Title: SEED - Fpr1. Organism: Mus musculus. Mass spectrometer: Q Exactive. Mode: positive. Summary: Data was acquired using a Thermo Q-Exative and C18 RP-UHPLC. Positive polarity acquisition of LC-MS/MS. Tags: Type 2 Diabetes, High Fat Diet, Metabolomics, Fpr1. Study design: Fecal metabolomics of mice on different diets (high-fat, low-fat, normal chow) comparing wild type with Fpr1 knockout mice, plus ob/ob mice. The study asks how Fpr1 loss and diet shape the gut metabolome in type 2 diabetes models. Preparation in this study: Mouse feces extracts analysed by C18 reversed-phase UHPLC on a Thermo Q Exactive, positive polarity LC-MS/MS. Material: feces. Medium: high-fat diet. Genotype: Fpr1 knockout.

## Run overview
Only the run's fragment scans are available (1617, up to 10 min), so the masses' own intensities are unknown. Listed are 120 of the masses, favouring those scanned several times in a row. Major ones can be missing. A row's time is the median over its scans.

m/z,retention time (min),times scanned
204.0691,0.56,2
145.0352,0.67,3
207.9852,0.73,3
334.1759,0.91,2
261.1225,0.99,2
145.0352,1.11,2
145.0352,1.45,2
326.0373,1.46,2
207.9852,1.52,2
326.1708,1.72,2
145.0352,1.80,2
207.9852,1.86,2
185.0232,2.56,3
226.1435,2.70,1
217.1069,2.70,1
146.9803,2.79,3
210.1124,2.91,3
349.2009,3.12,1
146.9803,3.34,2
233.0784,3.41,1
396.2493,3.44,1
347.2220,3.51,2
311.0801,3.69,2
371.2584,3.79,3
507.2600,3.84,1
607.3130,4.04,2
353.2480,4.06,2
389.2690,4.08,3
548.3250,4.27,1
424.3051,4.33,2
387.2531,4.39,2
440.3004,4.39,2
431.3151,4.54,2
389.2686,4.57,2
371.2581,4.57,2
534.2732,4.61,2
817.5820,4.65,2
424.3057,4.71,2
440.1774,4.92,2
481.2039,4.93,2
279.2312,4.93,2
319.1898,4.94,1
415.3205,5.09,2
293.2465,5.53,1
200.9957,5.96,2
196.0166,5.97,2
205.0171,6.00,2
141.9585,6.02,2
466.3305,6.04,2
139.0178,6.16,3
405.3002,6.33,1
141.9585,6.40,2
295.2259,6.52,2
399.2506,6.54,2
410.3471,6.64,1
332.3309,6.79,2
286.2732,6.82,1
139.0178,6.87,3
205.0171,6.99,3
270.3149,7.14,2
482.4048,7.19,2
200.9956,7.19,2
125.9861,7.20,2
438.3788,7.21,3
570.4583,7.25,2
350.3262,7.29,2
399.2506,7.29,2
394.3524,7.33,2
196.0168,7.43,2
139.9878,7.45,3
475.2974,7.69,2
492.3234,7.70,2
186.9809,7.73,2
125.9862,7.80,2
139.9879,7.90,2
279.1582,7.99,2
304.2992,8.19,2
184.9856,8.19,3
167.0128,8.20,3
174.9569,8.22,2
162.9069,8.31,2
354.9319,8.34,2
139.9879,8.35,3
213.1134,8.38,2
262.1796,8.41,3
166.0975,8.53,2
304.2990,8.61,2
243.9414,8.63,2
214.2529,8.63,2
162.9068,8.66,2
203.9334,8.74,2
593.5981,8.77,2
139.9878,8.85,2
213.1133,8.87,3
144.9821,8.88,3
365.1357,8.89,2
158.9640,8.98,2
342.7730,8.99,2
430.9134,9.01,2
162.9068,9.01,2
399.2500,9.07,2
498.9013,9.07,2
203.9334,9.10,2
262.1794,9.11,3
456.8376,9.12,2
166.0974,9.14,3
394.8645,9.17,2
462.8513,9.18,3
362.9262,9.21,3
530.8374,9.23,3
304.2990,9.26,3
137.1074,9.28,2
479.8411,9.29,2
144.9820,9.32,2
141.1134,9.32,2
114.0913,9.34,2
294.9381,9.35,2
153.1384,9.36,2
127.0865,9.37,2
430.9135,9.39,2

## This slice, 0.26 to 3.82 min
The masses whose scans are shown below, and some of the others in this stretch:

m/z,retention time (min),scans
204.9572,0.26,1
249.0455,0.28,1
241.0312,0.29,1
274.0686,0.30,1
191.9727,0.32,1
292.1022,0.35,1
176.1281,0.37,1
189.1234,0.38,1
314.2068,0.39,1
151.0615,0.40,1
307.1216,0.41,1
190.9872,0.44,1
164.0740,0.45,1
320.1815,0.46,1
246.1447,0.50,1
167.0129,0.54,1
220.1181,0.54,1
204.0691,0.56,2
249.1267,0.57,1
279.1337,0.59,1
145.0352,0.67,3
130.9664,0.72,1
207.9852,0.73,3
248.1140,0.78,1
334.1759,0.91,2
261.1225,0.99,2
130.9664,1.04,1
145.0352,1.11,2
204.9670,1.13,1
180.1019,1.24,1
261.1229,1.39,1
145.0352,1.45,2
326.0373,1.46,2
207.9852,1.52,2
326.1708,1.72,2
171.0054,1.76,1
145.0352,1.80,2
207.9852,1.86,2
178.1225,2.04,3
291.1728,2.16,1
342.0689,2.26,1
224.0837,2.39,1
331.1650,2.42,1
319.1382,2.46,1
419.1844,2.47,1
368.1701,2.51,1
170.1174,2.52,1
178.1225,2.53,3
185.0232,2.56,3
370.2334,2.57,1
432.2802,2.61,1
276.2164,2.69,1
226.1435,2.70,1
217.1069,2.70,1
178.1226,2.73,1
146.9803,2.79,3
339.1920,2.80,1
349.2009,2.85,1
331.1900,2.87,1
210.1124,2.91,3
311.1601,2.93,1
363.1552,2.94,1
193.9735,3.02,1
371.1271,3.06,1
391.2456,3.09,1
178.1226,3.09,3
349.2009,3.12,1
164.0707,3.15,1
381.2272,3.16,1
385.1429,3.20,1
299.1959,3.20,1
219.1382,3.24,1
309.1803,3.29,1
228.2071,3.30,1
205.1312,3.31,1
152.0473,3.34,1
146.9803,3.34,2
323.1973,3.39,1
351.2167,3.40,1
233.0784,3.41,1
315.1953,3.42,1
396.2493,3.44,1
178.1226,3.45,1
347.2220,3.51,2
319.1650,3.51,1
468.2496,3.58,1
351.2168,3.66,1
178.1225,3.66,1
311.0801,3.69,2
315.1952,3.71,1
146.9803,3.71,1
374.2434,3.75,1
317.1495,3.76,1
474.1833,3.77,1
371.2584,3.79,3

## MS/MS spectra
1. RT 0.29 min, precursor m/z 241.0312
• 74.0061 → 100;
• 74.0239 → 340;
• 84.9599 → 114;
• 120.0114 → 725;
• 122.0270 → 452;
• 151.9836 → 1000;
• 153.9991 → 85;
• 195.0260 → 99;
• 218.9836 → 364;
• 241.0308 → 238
Formula C6H12N2O4S2, ion [M+H]+. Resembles Cystine (NC(CSSCC(N)C(=O)O)C(=O)O) but not peak for peak; possibly an isomer. Class: Organic acids and derivatives / Carboxylic acids and derivatives.
Fragment ions: m/z 74.0061 C2H4NS+; m/z 74.0239 C2H4NO2+; m/z 120.0114 C3H6NO2S+; m/z 122.0270 C3H8NO2S+; m/z 151.9836 C3H6NO2S2+ (C3H7NO2 lost); m/z 153.9991 C3H8NO2S2+ (C3H5NO2 lost); m/z 195.0260 C5H11N2O2S2+ (CH2O2 lost); m/z 241.0308 C6H13N2O4S2+ precursor

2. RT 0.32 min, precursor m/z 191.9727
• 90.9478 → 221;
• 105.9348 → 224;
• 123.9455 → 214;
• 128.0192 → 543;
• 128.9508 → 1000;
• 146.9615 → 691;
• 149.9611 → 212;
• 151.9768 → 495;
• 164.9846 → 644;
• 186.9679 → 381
Likely inorganic or metal-containing ion. Estimated probability 0.65.

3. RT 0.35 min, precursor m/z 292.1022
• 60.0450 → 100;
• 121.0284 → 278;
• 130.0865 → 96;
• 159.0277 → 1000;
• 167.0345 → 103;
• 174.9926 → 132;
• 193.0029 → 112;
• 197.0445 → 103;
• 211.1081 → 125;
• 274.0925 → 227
Ion C11H18NO8+, likely [M+H]+ of C11H17NO8; structure open.

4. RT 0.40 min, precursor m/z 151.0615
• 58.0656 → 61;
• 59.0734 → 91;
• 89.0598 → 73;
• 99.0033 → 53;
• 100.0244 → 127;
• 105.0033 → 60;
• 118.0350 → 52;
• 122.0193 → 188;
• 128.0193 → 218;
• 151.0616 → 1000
Tentative composition C5H12NO2S+. What was isolated is the M+1 isotope of that ion.

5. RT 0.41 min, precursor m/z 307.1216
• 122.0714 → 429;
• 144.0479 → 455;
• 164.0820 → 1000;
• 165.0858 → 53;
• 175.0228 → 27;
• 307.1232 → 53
Ion C14H19N4O2S+, likely [M]+ of C14H19N4O2S; structure open. Estimated probability 0.98. Class: Diazines.
Chance of each structure for C14H19N4O2S [M]+: 0.20 CC(=O)Nc1nc(C)ncc1C[n+]1csc(CCO)c1C (in silico); 0.09 CC(=O)OCCc1sc[n+](Cc2cnc(C)nc2N)c1C; 0.03 CC(=O)Nc1ccc(C[n+]2csc(CCO)c2C)c(N)n1; 0.68 not listed
Fragment ions: m/z 122.0714 C6H8N3+; m/z 144.0479 C6H10NOS+; m/z 164.0820 C8H10N3O+; m/z 307.1232 C14H19N4O2S+ precursor

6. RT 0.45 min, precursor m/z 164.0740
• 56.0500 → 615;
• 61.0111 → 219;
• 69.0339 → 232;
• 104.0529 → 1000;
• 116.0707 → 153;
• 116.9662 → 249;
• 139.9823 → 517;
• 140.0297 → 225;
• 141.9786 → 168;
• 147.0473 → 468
The ion is C6H14NO2S+. Estimated probability 1.00. Class: Carboxylic acids and derivatives.
Fragment ions: m/z 56.0500 C3H6N+; m/z 61.0111 C2H5S+; m/z 69.0339 C4H5O+; m/z 104.0529 C4H10NS+ (C2H4O2 lost); m/z 116.0707 C5H10NO2+ (CH4S lost); m/z 147.0473 C6H11O2S+ (NH3 lost)

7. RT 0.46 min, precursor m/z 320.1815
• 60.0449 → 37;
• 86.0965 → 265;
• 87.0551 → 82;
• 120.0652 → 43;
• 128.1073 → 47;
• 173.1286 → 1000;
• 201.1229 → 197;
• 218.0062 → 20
Ion C13H26N3O6+, likely [M+H]+ of C13H25N3O6; structure open. Estimated probability 0.99. Class: Polypeptides.
Chance of each structure for C13H25N3O6 [M+H]+: 0.43 Ser-Ile-Thr, CCC(C)C(NC(=O)C(N)CO)C(=O)NC(C(=O)O)C(C)O; 0.07 Ser-Leu-Thr, CC(C)CC(NC(=O)C(N)CO)C(=O)NC(C(=O)O)C(C)O; 0.50 not listed
Fragment ions: m/z 86.0965 C5H12N+; m/z 87.0551 C3H7N2O+; m/z 120.0652 C4H10NO3+; m/z 128.1073 C7H14NO+; m/z 173.1286 C8H17N2O2+; m/z 201.1229 C9H17N2O3+

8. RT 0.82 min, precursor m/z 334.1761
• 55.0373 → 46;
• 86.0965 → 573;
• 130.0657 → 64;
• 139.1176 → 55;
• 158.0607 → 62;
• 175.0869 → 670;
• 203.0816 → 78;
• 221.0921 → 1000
Ion C17H24N3O4+, likely [M+H]+ of C17H23N3O4; structure open. Estimated probability 0.97. Class: Carboxylic acids and derivatives.
Chance of each structure for C17H23N3O4 [M+H]+: 0.11 CC(C)CC(N)C(=O)NC(CC1C(=O)Nc2ccccc21)C(=O)O (in silico); 0.89 not listed
Fragment ions: m/z 86.0965 C5H12N+; m/z 130.0657 C9H8N+; m/z 158.0607 C10H8NO+; m/z 175.0869 C10H11N2O+; m/z 203.0816 C11H11N2O2+; m/z 221.0921 C11H13N2O3+

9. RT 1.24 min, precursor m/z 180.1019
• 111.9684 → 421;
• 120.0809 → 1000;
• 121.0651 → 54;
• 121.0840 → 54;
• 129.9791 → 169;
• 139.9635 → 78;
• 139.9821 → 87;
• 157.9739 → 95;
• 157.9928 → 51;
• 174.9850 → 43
[M+H]+ of C10H13NO2: Methyl l-phenylalaninate, COC(=O)C(N)Cc1ccccc1. Estimated probability 0.98. Class: Carboxylic acids and derivatives.
Chance of each structure for C10H13NO2 [M+H]+: 0.98 Methyl l-phenylalaninate, COC(=O)C(N)Cc1ccccc1; 0.02 not listed
Fragment ions: m/z 120.0809 C8H10N+ phenylalanine immonium; m/z 121.0651 C8H9O+ (C2H5NO lost)

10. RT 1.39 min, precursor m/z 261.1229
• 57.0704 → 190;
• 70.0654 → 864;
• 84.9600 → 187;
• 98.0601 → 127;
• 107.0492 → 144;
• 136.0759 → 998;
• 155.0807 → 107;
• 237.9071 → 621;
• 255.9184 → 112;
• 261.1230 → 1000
[M+H]+ of C14H16N2O3: cyclo(tyrosyl-prolyl), O=C1NC(Cc2ccc(O)cc2)C(=O)N2CCCC12, or an isomer much like it. Estimated probability 0.96. Class: Carboxylic acids and derivatives.
Fragment ions: m/z 57.0704 C4H9+; m/z 70.0654 C4H8N+; m/z 98.0601 C5H8NO+; m/z 107.0492 C7H7O+; m/z 136.0759 C8H10NO+; m/z 155.0807 C7H11N2O2+; m/z 261.1230 C14H17N2O3+ precursor

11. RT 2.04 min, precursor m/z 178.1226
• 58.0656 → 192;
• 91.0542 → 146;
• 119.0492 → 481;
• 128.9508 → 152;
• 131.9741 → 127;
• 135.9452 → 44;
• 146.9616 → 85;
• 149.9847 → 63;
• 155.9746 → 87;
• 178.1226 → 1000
The ion is C11H16NO+. Estimated probability 1.00.
Chance of each structure for C11H16NO [M]+: 0.28 (2-formylphenyl)methyl-trimethylazanium, C[N+](C)(C)Cc1ccccc1C=O; 0.17 trimethyl(phenacyl)azanium, C[N+](C)(C)CC(=O)c1ccccc1; 0.11 (3-formylphenyl)methyl-trimethylazanium, C[N+](C)(C)Cc1cccc(C=O)c1; 0.07 (4-formylphenyl)methyl-trimethylazanium, C[N+](C)(C)Cc1ccc(C=O)cc1; 0.37 not listed
Fragment ions: m/z 58.0656 C3H8N+; m/z 91.0542 C7H7+ (C4H9NO lost); m/z 119.0492 C8H7O+ (C3H9N lost); m/z 178.1226 C11H16NO+ precursor

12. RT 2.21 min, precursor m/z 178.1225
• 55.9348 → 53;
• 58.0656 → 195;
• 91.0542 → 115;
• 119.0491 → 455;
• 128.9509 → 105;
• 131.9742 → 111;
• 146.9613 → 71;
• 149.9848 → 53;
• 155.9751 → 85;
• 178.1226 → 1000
The ion is C11H16NO+. Estimated probability 0.99.
Fragment ions: m/z 58.0656 C3H8N+; m/z 91.0542 C7H7+ (C4H9NO lost); m/z 119.0491 C8H7O+ (C3H9N lost); m/z 178.1226 C11H16NO+ precursor

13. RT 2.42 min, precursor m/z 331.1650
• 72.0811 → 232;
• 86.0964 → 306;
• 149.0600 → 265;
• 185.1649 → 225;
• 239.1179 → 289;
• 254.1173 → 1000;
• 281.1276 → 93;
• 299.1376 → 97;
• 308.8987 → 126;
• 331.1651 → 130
Ion C18H23N2O4+; neutral C18H22N2O4, RDBE 9; structure open.
Fragment ions: m/z 72.0811 C4H10N+; m/z 86.0964 C5H12N+; m/z 149.0600 C9H9O2+; m/z 239.1179 C15H15N2O+ (C3H8O3 lost); m/z 254.1173 C16H16NO2+ (C2H7NO2 lost); m/z 281.1276 C17H17N2O2+; m/z 331.1651 C18H23N2O4+ precursor

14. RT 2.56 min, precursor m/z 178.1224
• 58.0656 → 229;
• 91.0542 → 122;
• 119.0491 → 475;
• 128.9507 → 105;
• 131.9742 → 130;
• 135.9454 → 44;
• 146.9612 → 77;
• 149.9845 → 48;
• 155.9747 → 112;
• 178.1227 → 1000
The ion is C11H16NO+. Estimated probability 0.99.
Fragment ions: m/z 58.0656 C3H8N+; m/z 91.0542 C7H7+ (C4H9NO lost); m/z 119.0491 C8H7O+ (C3H9N lost); m/z 178.1227 C11H16NO+ precursor

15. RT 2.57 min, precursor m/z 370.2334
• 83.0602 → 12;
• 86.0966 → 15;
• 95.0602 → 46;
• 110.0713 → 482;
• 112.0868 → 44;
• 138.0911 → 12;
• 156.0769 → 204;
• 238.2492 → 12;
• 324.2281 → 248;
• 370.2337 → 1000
Tentative composition C18H32N3O5+. Estimated probability 0.84. Class: Carboxylic acids and derivatives.
Fragment ions: m/z 95.0602 C5H7N2+; m/z 110.0713 C5H8N3+; m/z 112.0868 C5H10N3+; m/z 156.0769 C6H10N3O2+; m/z 324.2281 C17H30N3O3+ (CH2O2 lost); m/z 370.2337 C18H32N3O5+ precursor

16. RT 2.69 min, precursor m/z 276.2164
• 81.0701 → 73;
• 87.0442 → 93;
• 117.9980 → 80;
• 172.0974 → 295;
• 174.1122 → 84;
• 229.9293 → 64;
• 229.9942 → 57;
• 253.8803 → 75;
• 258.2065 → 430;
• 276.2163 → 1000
Tentative composition C14H30NO4+. A better scan would help confirm this. Estimated probability 0.75.
Fragment ions: m/z 81.0701 C6H9+; m/z 87.0442 C4H7O2+; m/z 174.1122 C8H16NO3+; m/z 258.2065 C14H28NO3+ (H2O lost); m/z 276.2163 C14H30NO4+ precursor

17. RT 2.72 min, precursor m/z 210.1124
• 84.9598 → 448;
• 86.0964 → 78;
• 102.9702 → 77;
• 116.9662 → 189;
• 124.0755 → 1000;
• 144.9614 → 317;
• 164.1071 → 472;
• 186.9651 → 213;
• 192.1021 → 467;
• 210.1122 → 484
The ion is C11H16NO3+. Estimated probability 1.00.
Fragment ions: m/z 86.0964 C5H12N+; m/z 124.0755 C7H10NO+ (C4H6O2 lost); m/z 164.1071 C10H14NO+ (CH2O2 lost); m/z 192.1021 C11H14NO2+ (H2O lost); m/z 210.1122 C11H16NO3+ precursor

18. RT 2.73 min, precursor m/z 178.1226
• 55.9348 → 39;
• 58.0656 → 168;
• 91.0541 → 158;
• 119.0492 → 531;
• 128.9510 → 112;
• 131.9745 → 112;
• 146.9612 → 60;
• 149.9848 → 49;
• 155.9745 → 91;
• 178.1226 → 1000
The ion is C11H16NO+. Estimated probability 0.99.
Fragment ions: m/z 58.0656 C3H8N+; m/z 91.0541 C7H7+ (C4H9NO lost); m/z 119.0492 C8H7O+ (C3H9N lost); m/z 178.1226 C11H16NO+ precursor

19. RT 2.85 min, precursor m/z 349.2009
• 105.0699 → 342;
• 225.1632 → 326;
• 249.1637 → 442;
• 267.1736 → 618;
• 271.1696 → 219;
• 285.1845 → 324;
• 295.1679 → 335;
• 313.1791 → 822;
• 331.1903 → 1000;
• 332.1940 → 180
Ion C20H29O5+, likely [M+H]+ of C20H28O5; structure open. Estimated probability 0.80.
Fragment ions: m/z 105.0699 C8H9+; m/z 225.1632 C17H21+; m/z 249.1637 C19H21+; m/z 267.1736 C19H23O+; m/z 271.1696 C18H23O2+ (C2H6O3 lost); m/z 285.1845 C19H25O2+ (CH2O2 + H2O lost); m/z 313.1791 C20H25O3+ (2 H2O lost); m/z 331.1903 C20H27O4+ (H2O lost)

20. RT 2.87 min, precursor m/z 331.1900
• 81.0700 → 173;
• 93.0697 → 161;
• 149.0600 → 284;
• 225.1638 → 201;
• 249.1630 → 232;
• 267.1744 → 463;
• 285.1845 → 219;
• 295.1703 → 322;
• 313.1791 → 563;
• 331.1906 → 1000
Appears at about the same time as scan 19, and together they fit one molecule, C20H28O5, as [M+H]+ there and [M+H-H2O]+ here. The ion is then C20H27O4+.
Fragment ions: m/z 81.0700 C6H9+; m/z 93.0697 C7H9+; m/z 149.0600 C9H9O2+; m/z 225.1638 C17H21+; m/z 249.1630 C19H21+; m/z 267.1744 C19H23O+ (CH2O2 + H2O lost); m/z 285.1845 C19H25O2+ (CH2O2 lost); m/z 313.1791 C20H25O3+ (H2O lost); m/z 331.1906 C20H27O4+ precursor

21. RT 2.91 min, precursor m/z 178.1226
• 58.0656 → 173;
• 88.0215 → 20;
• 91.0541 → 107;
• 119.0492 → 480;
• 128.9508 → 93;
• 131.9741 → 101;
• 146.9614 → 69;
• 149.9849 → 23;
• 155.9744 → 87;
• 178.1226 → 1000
The ion is C11H16NO+. Estimated probability 0.99.
Fragment ions: m/z 58.0656 C3H8N+; m/z 91.0541 C7H7+ (C4H9NO lost); m/z 119.0492 C8H7O+ (C3H9N lost); m/z 178.1226 C11H16NO+ precursor

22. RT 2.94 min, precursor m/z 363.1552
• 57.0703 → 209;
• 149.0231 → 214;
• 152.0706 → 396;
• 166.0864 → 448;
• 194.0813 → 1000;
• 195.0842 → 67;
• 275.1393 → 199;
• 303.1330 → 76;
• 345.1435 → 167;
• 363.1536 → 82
Tentative composition C18H23N2O6+. Estimated probability 0.50.
Fragment ions: m/z 57.0703 C4H9+; m/z 149.0231 C8H5O3+; m/z 152.0706 C8H10NO2+; m/z 166.0864 C9H12NO2+; m/z 194.0813 C10H12NO3+; m/z 275.1393 C15H19N2O3+ (C3H4O3 lost); m/z 303.1330 C16H19N2O4+ (C2H4O2 lost); m/z 345.1435 C18H21N2O5+ (H2O lost); m/z 363.1536 C18H23N2O6+ precursor

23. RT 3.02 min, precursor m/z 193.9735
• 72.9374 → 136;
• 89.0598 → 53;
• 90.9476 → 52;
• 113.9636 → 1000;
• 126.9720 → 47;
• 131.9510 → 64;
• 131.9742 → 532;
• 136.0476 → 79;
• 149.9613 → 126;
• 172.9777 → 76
Likely inorganic or metal-containing ion. Estimated probability 0.80.

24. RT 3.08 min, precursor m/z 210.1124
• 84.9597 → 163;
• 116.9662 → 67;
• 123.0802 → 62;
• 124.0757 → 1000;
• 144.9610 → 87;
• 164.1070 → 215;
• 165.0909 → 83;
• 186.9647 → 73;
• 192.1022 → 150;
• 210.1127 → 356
The ion is C11H16NO3+. Estimated probability 1.00.
Fragment ions: m/z 123.0802 C8H11O+ (C3H5NO2 lost); m/z 124.0757 C7H10NO+ (C4H6O2 lost); m/z 164.1070 C10H14NO+ (CH2O2 lost); m/z 165.0909 C10H13O2+ (CH3NO lost); m/z 192.1022 C11H14NO2+ (H2O lost); m/z 210.1127 C11H16NO3+ precursor

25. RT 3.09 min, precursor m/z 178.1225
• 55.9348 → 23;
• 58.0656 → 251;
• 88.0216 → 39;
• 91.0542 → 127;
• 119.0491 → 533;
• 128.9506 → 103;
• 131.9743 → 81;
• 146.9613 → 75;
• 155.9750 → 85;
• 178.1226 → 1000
The ion is C11H16NO+. Estimated probability 1.00.
Chance of each structure for C11H16NO [M]+: 0.28 (2-formylphenyl)methyl-trimethylazanium, C[N+](C)(C)Cc1ccccc1C=O; 0.17 trimethyl(phenacyl)azanium, C[N+](C)(C)CC(=O)c1ccccc1; 0.11 (3-formylphenyl)methyl-trimethylazanium, C[N+](C)(C)Cc1cccc(C=O)c1; 0.07 (4-formylphenyl)methyl-trimethylazanium, C[N+](C)(C)Cc1ccc(C=O)cc1; 0.37 not listed
Fragment ions: m/z 58.0656 C3H8N+; m/z 91.0542 C7H7+ (C4H9NO lost); m/z 119.0491 C8H7O+ (C3H9N lost); m/z 178.1226 C11H16NO+ precursor

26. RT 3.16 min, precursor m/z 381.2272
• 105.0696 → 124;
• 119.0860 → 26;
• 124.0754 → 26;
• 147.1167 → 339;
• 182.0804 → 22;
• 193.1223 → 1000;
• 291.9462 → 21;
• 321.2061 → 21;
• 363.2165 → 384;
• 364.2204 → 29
Formula only (level 4): C21H32O6, [M+H]+.
Fragment ions: m/z 105.0696 C8H9+; m/z 147.1167 C11H15+; m/z 193.1223 C12H17O2+; m/z 363.2165 C21H31O5+ (H2O lost)

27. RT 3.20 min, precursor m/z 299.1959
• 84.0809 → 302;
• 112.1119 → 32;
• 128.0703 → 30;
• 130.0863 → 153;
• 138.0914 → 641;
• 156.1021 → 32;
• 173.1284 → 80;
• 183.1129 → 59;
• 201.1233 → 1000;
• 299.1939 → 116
Tentative composition C15H27N2O4+. Estimated probability 0.79. Class: Carboxylic acids and derivatives.
Fragment ions: m/z 84.0809 C5H10N+; m/z 130.0863 C6H12NO2+; m/z 138.0914 C8H12NO+; m/z 173.1284 C8H17N2O2+; m/z 183.1129 C9H15N2O2+; m/z 201.1233 C9H17N2O3+ (C6H10O lost); m/z 299.1939 C15H27N2O4+ precursor

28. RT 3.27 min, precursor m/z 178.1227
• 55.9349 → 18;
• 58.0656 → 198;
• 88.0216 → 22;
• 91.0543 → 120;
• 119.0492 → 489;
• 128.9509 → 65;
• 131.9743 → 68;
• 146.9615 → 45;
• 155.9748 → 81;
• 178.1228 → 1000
The ion is C11H16NO+. Estimated probability 1.00.
Chance of each structure for C11H16NO [M]+: 0.28 (2-formylphenyl)methyl-trimethylazanium, C[N+](C)(C)Cc1ccccc1C=O; 0.17 trimethyl(phenacyl)azanium, C[N+](C)(C)CC(=O)c1ccccc1; 0.11 (3-formylphenyl)methyl-trimethylazanium, C[N+](C)(C)Cc1cccc(C=O)c1; 0.07 (4-formylphenyl)methyl-trimethylazanium, C[N+](C)(C)Cc1ccc(C=O)cc1; 0.37 not listed
Fragment ions: m/z 58.0656 C3H8N+; m/z 91.0543 C7H7+ (C4H9NO lost); m/z 119.0492 C8H7O+ (C3H9N lost); m/z 178.1228 C11H16NO+ precursor

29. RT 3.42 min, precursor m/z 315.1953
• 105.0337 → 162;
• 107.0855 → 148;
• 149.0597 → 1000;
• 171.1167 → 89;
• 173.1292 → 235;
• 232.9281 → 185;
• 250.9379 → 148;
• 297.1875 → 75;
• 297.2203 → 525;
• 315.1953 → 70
Ion C20H27O3+, likely [M+H]+ of C20H26O3; structure open. Estimated probability 0.90.
Chance of each structure for C20H26O3 [M+H]+: 0.47 Estradiol acetate, CC(=O)Oc1ccc2c(c1)CCC1C2CCC2(C)C(O)CCC12; 0.05 COc1cc2c(ccc1=O)C1CCC3(C)C(O)CCC3C1CC2; 0.03 CC(=O)Oc1cccc2c1C1CCC3(C)C(O)CCC3C1CC2; 0.45 not listed
Fragment ions: m/z 105.0337 C7H5O+; m/z 107.0855 C8H11+; m/z 149.0597 C9H9O2+; m/z 171.1167 C13H15+; m/z 315.1953 C20H27O3+ precursor

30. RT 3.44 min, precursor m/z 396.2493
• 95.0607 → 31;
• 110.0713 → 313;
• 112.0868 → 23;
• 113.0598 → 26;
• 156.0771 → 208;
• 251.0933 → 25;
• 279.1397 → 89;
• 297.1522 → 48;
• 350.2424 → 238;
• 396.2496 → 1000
Ion C20H34N3O5+, likely [M+H]+ of C20H33N3O5; structure open. Estimated probability 0.94. Class: Carboxylic acids and derivatives.
Chance of each structure for C20H33N3O5 [M+H]+: 0.20 O=C(O)CCCCCCCCCCCCC(=O)NC(Cc1cnc[nH]1)C(=O)O (in silico); 0.80 not listed
Fragment ions: m/z 95.0607 C5H7N2+; m/z 110.0713 C5H8N3+; m/z 112.0868 C5H10N3+; m/z 113.0598 C6H9O2+; m/z 156.0771 C6H10N3O2+; m/z 396.2496 C20H34N3O5+ precursor

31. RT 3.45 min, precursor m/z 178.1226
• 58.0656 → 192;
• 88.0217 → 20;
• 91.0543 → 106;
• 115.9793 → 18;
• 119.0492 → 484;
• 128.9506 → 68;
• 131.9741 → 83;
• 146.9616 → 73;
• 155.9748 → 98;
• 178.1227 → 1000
The ion is C11H16NO+. Estimated probability 1.00.
Chance of each structure for C11H16NO [M]+: 0.28 (2-formylphenyl)methyl-trimethylazanium, C[N+](C)(C)Cc1ccccc1C=O; 0.17 trimethyl(phenacyl)azanium, C[N+](C)(C)CC(=O)c1ccccc1; 0.11 (3-formylphenyl)methyl-trimethylazanium, C[N+](C)(C)Cc1cccc(C=O)c1; 0.07 (4-formylphenyl)methyl-trimethylazanium, C[N+](C)(C)Cc1ccc(C=O)cc1; 0.37 not listed
Fragment ions: m/z 58.0656 C3H8N+; m/z 91.0543 C7H7+ (C4H9NO lost); m/z 119.0492 C8H7O+ (C3H9N lost); m/z 178.1227 C11H16NO+ precursor

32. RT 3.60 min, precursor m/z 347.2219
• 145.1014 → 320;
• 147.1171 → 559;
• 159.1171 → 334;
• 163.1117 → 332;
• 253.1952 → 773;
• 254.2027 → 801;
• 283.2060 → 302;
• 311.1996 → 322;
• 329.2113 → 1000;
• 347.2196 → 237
The ion is C21H31O4+. Estimated probability 0.99. Class: Steroids and steroid derivatives.
Fragment ions: m/z 145.1014 C11H13+; m/z 147.1171 C11H15+; m/z 159.1171 C12H15+; m/z 163.1117 C11H15O+; m/z 253.1952 C19H25+ (C2H6O4 lost); m/z 254.2027 C19H26+•; m/z 283.2060 C20H27O+ (CH2O2 + H2O lost); m/z 311.1996 C21H27O2+ (2 H2O lost); m/z 329.2113 C21H29O3+ (H2O lost); m/z 347.2196 C21H31O4+ precursor

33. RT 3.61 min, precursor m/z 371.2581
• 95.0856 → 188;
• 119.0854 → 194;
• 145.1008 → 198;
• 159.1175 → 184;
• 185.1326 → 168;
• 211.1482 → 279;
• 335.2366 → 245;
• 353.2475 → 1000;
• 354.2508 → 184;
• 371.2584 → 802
Level 3: related to the [M+H-H2O]+ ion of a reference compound, CC(C=CC(=O)O)C1CCC2C3C(O)CC4CC(O)CCC4(C)C3CCC12C, with -H2 (-2.0157 Da). Ion formula C24H35O3+. The scaffold is a hypothesis.
Fragment ions: m/z 95.0856 C7H11+; m/z 119.0854 C9H11+; m/z 145.1008 C11H13+; m/z 159.1175 C12H15+; m/z 185.1326 C14H17+; m/z 211.1482 C16H19+; m/z 335.2366 C24H31O+ (2 H2O lost); m/z 353.2475 C24H33O2+ (H2O lost); m/z 371.2584 C24H35O3+ precursor

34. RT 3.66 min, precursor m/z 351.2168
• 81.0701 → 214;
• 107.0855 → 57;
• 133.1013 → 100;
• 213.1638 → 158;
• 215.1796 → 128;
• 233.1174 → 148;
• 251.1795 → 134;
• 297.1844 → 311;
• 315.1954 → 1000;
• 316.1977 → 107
The ion is C20H31O5+. Estimated probability 1.00.
Fragment ions: m/z 81.0701 C6H9+; m/z 107.0855 C8H11+; m/z 133.1013 C10H13+; m/z 213.1638 C16H21+; m/z 215.1796 C16H23+; m/z 233.1174 C14H17O3+; m/z 251.1795 C19H23+; m/z 297.1844 C20H25O2+ (3 H2O lost); m/z 315.1954 C20H27O3+ (2 H2O lost)

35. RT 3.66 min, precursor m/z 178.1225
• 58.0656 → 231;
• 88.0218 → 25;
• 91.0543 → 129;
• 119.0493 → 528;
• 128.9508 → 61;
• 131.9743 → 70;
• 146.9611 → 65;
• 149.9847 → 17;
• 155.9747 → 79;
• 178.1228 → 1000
The ion is C11H16NO+. Estimated probability 1.00.
Chance of each structure for C11H16NO [M]+: 0.28 (2-formylphenyl)methyl-trimethylazanium, C[N+](C)(C)Cc1ccccc1C=O; 0.17 trimethyl(phenacyl)azanium, C[N+](C)(C)CC(=O)c1ccccc1; 0.11 (3-formylphenyl)methyl-trimethylazanium, C[N+](C)(C)Cc1cccc(C=O)c1; 0.07 (4-formylphenyl)methyl-trimethylazanium, C[N+](C)(C)Cc1ccc(C=O)cc1; 0.37 not listed
Fragment ions: m/z 58.0656 C3H8N+; m/z 91.0543 C7H7+ (C4H9NO lost); m/z 119.0493 C8H7O+ (C3H9N lost); m/z 178.1228 C11H16NO+ precursor

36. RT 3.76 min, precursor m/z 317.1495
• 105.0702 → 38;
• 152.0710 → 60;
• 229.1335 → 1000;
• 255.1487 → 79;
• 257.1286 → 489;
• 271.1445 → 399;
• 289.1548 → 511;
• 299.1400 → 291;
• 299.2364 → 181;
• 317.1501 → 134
Ion C17H21N2O4+, likely [M+H]+ of C17H20N2O4; structure open. Estimated probability 0.85. Class: Tetrapyrroles and derivatives.
Chance of each structure for C17H20N2O4 [M+H]+: 0.11 CCC1=C(C)C(=O)NC1=Cc1[nH]c(C=O)c(CCC(=O)O)c1C (in silico); 0.05 CCC1=C(C)C(=Cc2[nH]c(C=O)c(CCC(=O)O)c2C)NC1=O (in silico); 0.84 not listed
Fragment ions: m/z 152.0710 C8H10NO2+; m/z 229.1335 C14H17N2O+ (C3H4O3 lost); m/z 255.1487 C16H19N2O+ (CH2O3 lost); m/z 257.1286 C15H17N2O2+ (C2H4O2 lost); m/z 271.1445 C16H19N2O2+ (CH2O2 lost); m/z 289.1548 C16H21N2O3+ (CO lost); m/z 299.1400 C17H19N2O3+ (H2O lost); m/z 317.1501 C17H21N2O4+ precursor

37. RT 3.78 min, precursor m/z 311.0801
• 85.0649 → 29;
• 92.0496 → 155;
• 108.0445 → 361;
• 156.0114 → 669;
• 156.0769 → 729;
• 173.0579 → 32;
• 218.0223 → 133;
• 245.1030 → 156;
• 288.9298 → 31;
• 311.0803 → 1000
[M+H]+ of Sulfadimethoxine (C12H14N4O4S); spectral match. COc1cc(NS(=O)(=O)c2ccc(N)cc2)nc(OC)n1. (Benzenoids / Benzene and substituted derivatives).
Fragment ions: m/z 92.0496 C6H6N+ (*c1ccc(N)cc1); m/z 108.0445 C6H6NO+; m/z 156.0114 C6H6NO2S+ (*S(=O)(=O)c1ccc(N)cc1); m/z 156.0769 C6H10N3O2+ (*Nc1cc(OC)nc(OC)n1); m/z 218.0223 C6H8N3O4S+ (*S(=O)(=O)Nc1cc(OC)nc(OC)n1); m/z 245.1030 C12H13N4O2+ (H2O2S lost); m/z 311.0803 C12H15N4O4S+ precursor

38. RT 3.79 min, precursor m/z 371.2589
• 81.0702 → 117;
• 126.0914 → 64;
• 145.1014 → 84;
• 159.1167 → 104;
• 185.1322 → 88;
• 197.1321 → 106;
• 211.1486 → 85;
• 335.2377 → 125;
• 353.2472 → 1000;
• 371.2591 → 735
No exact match. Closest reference: 12-Ketolithocholic acid, CC(CCC(=O)O)C1CCC2C3CCC4CC(O)CCC4(C)C3CC(=O)C12C ([M+H-H2O]+ 373.2737), shifted by -2.0157 (-H2). That gives C24H35O3+. The scaffold is a hypothesis.
Fragment ions: m/z 81.0702 C6H9+; m/z 145.1014 C11H13+; m/z 159.1167 C12H15+; m/z 185.1322 C14H17+; m/z 197.1321 C15H17+; m/z 211.1486 C16H19+; m/z 335.2377 C24H31O+ (2 H2O lost); m/z 353.2472 C24H33O2+ (H2O lost); m/z 371.2591 C24H35O3+ precursor

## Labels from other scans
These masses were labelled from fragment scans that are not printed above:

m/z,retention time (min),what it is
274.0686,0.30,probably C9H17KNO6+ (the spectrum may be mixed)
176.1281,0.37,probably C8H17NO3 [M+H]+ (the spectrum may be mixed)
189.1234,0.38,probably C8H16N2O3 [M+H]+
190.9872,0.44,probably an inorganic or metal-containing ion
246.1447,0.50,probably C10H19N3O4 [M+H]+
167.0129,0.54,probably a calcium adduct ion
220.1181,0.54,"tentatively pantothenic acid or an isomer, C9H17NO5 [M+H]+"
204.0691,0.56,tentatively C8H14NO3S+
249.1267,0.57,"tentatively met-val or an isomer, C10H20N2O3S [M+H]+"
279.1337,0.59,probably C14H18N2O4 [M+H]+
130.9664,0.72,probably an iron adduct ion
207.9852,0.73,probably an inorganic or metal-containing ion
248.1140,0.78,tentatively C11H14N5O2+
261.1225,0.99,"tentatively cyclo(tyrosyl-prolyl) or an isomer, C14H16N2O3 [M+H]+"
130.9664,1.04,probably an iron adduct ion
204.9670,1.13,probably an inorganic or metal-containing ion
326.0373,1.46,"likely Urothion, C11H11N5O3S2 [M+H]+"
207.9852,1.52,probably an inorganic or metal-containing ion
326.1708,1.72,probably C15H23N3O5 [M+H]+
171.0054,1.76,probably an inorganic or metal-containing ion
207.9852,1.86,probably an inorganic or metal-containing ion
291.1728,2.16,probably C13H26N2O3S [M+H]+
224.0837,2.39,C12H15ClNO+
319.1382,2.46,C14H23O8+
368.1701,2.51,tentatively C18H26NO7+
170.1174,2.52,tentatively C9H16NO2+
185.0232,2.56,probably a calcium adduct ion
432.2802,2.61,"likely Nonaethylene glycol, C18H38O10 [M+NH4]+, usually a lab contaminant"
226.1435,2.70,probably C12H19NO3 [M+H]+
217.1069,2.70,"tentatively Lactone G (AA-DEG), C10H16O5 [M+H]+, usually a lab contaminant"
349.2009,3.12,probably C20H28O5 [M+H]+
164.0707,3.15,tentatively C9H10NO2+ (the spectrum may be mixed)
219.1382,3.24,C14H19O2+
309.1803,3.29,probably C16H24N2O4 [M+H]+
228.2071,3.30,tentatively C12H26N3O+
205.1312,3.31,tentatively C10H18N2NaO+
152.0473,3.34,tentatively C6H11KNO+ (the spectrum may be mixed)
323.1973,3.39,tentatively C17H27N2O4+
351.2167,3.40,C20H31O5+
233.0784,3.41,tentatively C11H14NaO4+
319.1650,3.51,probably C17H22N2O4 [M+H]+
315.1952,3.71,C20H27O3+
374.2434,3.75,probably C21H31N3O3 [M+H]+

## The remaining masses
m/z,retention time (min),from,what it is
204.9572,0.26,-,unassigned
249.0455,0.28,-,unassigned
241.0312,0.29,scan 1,"tentatively Cystine or an isomer, C6H12N2O4S2 [M+H]+"
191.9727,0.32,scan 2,probably an inorganic or metal-containing ion
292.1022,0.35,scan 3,probably C11H17NO8 [M+H]+
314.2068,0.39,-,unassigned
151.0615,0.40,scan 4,perhaps an isotope peak of C5H12NO2S+
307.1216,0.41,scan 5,probably C14H19N4O2S [M]+
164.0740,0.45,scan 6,C6H14NO2S+
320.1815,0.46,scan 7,probably C13H25N3O6 [M+H]+
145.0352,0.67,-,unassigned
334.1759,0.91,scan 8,probably C17H23N3O4 [M+H]+
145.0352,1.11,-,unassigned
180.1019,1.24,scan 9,"Methyl l-phenylalaninate, C10H13NO2 [M+H]+"
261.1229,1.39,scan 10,"cyclo(tyrosyl-prolyl) or an isomer, C14H16N2O3 [M+H]+"
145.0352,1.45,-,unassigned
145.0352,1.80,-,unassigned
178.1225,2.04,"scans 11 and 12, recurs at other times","C11H16NO+ (perhaps background, or a peak's tail)"
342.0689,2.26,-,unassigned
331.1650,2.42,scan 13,C18H23N2O4+
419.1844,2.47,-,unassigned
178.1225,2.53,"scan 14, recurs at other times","C11H16NO+ (perhaps background, or a peak's tail)"
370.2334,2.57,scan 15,tentatively C18H32N3O5+
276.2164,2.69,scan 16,tentatively C14H30NO4+
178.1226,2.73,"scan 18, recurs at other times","C11H16NO+ (perhaps background, or a peak's tail)"
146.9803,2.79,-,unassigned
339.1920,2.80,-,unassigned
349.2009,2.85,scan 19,probably C20H28O5 [M+H]+
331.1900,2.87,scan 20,C20H27O4+
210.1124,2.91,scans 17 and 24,C11H16NO3+
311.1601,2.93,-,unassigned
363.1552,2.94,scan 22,tentatively C18H23N2O6+
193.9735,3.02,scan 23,probably an inorganic or metal-containing ion
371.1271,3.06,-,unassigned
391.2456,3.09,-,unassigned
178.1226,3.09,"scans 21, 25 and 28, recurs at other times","C11H16NO+ (perhaps background, or a peak's tail)"
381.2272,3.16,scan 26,probably C21H32O6 [M+H]+
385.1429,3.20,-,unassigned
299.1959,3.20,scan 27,tentatively C15H27N2O4+
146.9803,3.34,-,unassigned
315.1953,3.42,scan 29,probably C20H26O3 [M+H]+
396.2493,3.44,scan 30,probably C20H33N3O5 [M+H]+
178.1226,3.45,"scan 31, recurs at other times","C11H16NO+ (perhaps background, or a peak's tail)"
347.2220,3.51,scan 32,C21H31O4+
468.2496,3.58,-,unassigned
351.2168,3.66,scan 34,C20H31O5+
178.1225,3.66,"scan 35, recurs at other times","C11H16NO+ (perhaps background, or a peak's tail)"
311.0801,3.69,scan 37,"putatively Sulfadimethoxine, C12H14N4O4S [M+H]+, often an added standard"
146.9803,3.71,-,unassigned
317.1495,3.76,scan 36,probably C17H20N2O4 [M+H]+
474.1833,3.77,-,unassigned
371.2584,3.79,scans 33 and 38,C24H35O3+